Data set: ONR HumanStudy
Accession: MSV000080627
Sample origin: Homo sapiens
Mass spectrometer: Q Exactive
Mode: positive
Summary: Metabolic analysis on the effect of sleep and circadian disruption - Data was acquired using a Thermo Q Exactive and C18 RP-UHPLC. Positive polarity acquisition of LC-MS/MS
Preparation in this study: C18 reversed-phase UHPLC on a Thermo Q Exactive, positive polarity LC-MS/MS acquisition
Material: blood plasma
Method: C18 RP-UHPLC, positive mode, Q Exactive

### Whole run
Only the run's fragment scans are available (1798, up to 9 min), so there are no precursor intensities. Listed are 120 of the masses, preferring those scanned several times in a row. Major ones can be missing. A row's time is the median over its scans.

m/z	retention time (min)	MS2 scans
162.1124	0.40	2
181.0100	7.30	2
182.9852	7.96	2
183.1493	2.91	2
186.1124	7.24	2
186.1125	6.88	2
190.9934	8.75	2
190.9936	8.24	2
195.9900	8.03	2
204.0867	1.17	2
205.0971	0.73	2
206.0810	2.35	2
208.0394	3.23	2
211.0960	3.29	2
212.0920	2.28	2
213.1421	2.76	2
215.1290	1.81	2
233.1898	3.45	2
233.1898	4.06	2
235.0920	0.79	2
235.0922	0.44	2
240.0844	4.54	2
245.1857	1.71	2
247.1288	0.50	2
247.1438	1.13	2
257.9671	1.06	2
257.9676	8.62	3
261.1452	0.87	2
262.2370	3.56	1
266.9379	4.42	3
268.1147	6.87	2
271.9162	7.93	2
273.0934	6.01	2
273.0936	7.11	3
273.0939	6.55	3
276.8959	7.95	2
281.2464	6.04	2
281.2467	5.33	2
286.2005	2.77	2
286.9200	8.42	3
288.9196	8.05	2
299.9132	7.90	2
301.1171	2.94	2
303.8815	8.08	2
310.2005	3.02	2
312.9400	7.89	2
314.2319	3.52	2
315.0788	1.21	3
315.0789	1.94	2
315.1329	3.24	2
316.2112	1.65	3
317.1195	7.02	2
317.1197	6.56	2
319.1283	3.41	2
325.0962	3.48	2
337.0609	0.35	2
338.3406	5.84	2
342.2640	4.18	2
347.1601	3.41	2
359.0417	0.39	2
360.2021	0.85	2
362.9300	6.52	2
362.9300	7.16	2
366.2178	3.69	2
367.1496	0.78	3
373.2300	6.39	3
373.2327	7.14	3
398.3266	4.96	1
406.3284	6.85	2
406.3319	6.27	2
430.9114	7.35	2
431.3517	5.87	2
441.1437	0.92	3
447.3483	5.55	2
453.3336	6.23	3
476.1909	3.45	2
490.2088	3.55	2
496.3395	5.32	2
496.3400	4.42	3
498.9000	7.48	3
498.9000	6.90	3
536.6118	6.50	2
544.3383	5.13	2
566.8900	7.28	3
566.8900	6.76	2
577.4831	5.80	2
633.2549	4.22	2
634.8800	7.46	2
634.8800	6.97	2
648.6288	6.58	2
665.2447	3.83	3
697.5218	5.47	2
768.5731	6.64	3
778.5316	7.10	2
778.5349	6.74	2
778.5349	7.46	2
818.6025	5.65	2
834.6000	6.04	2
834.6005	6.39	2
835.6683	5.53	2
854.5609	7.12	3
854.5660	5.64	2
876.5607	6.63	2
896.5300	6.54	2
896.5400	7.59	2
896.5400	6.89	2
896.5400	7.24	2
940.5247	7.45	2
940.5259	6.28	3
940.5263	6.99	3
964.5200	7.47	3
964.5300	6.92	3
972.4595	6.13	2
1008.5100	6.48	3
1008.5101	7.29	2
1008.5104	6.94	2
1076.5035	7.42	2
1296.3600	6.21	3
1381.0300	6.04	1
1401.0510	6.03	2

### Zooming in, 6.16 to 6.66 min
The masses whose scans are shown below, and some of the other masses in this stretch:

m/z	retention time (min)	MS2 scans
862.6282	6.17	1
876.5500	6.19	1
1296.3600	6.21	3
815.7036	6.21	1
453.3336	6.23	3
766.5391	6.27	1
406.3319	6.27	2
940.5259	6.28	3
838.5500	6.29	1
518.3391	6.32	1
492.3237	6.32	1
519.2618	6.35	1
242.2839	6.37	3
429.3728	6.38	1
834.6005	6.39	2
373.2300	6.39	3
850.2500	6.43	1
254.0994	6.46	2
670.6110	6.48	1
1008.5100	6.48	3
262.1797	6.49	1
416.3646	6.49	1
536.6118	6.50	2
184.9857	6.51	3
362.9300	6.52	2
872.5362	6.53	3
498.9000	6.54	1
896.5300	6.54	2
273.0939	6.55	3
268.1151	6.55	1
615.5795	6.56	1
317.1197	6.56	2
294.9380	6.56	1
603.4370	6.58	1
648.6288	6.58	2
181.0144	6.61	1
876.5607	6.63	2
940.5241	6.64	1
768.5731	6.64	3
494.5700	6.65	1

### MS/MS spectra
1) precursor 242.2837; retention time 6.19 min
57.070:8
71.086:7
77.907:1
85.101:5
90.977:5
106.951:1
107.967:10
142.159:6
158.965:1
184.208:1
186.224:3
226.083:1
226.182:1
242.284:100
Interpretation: Composition C16H36N+; not identified further. (p = 0.99).
Annotated peaks:
57.070 = C4H9+
71.086 = C5H11+
85.101 = C6H13+
142.159 = C9H20N+
242.284 = C16H36N+ precursor

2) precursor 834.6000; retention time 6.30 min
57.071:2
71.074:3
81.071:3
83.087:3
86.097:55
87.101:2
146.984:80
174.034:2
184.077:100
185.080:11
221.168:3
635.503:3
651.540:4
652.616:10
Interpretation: Tentative composition C46H86NNaO8P+. (p = 0.63). Class: Glycerophospholipids.
Annotated peaks:
146.984 = C4H4O4P+
184.077 = C12H10NO+

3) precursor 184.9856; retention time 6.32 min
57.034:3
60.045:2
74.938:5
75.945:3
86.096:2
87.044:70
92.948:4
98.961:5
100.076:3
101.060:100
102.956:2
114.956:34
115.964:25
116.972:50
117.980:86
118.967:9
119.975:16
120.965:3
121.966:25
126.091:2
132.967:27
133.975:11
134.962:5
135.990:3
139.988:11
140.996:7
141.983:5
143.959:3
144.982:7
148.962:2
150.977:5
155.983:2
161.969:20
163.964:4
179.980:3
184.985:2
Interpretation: Reads as inorganic or metal-containing ion. (p = 0.80)

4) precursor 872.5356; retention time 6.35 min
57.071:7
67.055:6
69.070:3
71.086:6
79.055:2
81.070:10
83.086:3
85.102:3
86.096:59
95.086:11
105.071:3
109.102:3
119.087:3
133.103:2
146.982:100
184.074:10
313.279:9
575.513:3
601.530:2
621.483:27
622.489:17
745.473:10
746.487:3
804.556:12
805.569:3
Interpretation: Tentative composition C47H80NNaO10P+. Another ion of the same compound would help confirm this. (p = 0.53).
Annotated peaks:
57.071 = C4H9+
67.055 = C5H7+
71.086 = C5H11+
81.070 = C6H9+
86.096 = C5H12N+
95.086 = C7H11+
146.982 = C2H5NaO4P+

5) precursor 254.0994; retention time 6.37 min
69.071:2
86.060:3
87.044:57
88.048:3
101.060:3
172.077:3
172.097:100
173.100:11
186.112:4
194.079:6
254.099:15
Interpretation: [M+Na]+ of C10H17NO5; best candidate, uncertain: 2-[acetyl(2-acetyloxyethyl)amino]ethyl acetate, CC(=O)OCCN(CCOC(C)=O)C(C)=O. (p = 0.65).
Chance of each structure for C10H17NO5 [M+Na]+:
2-[acetyl(2-acetyloxyethyl)amino]ethyl acetate, CC(=O)OCCN(CCOC(C)=O)C(C)=O: 65%
something else: 35%
Annotated peaks:
87.044 = C4H7O2+
172.097 = C8H14NO3+ loss of C2H3NaO2
186.112 = C9H16NO3+ loss of CHNaO2
194.079 = C8H13NNaO3+ loss of C2H4O2
254.099 = C10H17NNaO5+ precursor

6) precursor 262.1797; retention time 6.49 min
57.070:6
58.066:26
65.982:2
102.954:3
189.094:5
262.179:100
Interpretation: Composition C16H24NO2+; not identified further. (p = 0.98).
Annotated peaks:
57.070 = C4H9+
58.066 = C3H8N+
262.179 = C16H24NO2+ precursor

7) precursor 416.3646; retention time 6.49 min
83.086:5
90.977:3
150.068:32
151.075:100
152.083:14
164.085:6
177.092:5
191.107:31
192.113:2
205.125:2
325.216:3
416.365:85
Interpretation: Formula candidates: C24H51NO2P+ 0.13.

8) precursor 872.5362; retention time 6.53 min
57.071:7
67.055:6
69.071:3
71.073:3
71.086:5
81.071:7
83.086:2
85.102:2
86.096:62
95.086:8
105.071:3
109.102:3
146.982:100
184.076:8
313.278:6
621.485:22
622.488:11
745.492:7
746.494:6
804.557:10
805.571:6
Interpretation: Small ions: 95.086 C7H11+, 86.096 C5H12N+, 81.071 C6H9+, 71.086 C5H11+, 67.055 C5H7+, 57.071 C4H9+.

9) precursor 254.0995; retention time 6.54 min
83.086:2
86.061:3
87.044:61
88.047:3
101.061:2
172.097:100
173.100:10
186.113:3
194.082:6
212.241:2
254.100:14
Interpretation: [M+Na]+ of C10H17NO5; best candidate, uncertain: 2-[acetyl(2-acetyloxyethyl)amino]ethyl acetate, CC(=O)OCCN(CCOC(C)=O)C(C)=O. (p = 0.65). Class: Carboxylic acids and derivatives.
Chance of each structure for C10H17NO5 [M+Na]+:
2-[acetyl(2-acetyloxyethyl)amino]ethyl acetate, CC(=O)OCCN(CCOC(C)=O)C(C)=O: 65%
something else: 35%
Annotated peaks:
87.044 = C4H7O2+
172.097 = C8H14NO3+ loss of C2H3NaO2
194.082 = C10H12NO3+
254.100 = C10H17NNaO5+ precursor

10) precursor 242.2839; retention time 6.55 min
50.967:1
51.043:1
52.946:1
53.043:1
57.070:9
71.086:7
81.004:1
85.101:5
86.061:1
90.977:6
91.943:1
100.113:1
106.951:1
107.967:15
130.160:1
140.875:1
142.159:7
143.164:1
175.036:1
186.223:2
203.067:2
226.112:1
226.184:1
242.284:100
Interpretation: Composition C16H36N+; not identified further. (p = 0.99).
Annotated peaks:
57.070 = C4H9+
71.086 = C5H11+
85.101 = C6H13+
100.113 = C6H14N+
130.160 = C8H20N+
142.159 = C9H20N+
242.284 = C16H36N+ precursor

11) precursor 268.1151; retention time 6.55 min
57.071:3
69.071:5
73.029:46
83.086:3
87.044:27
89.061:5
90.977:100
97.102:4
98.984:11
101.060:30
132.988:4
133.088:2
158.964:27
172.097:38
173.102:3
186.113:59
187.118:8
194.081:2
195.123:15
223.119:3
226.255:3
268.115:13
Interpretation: Small ions: 89.061 C4H9O2+, 87.044 C4H7O2+, 73.029 C3H5O2+, 69.071 C5H9+.

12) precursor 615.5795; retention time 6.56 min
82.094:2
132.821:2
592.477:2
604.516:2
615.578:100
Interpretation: Composition C38H76N2NaO2+; not identified further. Another ion of the same compound would help confirm this.

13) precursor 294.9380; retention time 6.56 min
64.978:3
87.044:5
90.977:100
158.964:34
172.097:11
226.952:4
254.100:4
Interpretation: Reads as salt cluster ion. (p = 0.80)

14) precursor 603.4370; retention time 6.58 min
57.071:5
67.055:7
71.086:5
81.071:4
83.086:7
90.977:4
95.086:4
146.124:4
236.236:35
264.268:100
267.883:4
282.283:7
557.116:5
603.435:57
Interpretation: Small ions: 83.086 C6H11+, 71.086 C5H11+, 67.055 C5H7+, 57.071 C4H9+. Formula candidates: C35H59N2O6+ 0.34.

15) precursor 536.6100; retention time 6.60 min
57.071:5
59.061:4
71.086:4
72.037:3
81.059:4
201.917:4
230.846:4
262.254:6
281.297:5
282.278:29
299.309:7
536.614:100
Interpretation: Tentative composition C37H78N+. This scan alone may not settle the call.

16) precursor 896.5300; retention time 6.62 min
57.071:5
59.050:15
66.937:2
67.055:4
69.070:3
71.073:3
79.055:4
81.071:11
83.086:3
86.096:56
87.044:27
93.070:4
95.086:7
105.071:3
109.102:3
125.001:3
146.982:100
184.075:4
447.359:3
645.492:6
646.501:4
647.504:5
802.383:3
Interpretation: Small ions: 95.086 C7H11+, 87.044 C4H7O2+, 86.096 C5H12N+, 81.071 C6H9+, 59.050 C3H7O+.

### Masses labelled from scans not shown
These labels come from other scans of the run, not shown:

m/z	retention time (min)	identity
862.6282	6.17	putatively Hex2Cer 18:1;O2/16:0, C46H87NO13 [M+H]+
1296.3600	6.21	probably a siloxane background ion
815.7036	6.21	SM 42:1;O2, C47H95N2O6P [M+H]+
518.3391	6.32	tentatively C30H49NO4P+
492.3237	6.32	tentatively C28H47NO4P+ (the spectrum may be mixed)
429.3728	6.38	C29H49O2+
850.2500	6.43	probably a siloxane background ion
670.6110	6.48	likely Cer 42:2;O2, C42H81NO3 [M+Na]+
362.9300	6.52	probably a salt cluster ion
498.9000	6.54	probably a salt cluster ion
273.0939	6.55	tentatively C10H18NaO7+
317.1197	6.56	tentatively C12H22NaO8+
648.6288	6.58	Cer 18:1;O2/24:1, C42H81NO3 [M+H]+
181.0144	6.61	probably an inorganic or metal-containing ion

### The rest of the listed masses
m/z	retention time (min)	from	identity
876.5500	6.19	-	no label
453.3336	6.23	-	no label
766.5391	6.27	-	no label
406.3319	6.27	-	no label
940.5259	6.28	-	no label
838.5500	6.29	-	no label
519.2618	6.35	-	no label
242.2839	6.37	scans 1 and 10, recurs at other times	C16H36N+ (perhaps background, or a peak's tail)
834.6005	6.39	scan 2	tentatively C46H86NNaO8P+
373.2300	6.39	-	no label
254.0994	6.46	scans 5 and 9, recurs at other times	tentatively 2-[acetyl(2-acetyloxyethyl)amino]ethyl acetate, C10H17NO5 [M+Na]+, usually a lab contaminant (perhaps background, or a peak's tail)
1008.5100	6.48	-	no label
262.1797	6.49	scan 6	C16H24NO2+
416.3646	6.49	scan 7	no label
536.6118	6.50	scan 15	tentatively C37H78N+
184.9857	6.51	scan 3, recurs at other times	probably an inorganic or metal-containing ion (perhaps background, or a peak's tail)
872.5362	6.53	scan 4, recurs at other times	tentatively C47H80NNaO10P+ (perhaps background, or a peak's tail)
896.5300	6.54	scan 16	no label
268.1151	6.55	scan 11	no label
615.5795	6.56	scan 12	probably C38H76N2NaO2+
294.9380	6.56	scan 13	probably a salt cluster ion
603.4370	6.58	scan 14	no label
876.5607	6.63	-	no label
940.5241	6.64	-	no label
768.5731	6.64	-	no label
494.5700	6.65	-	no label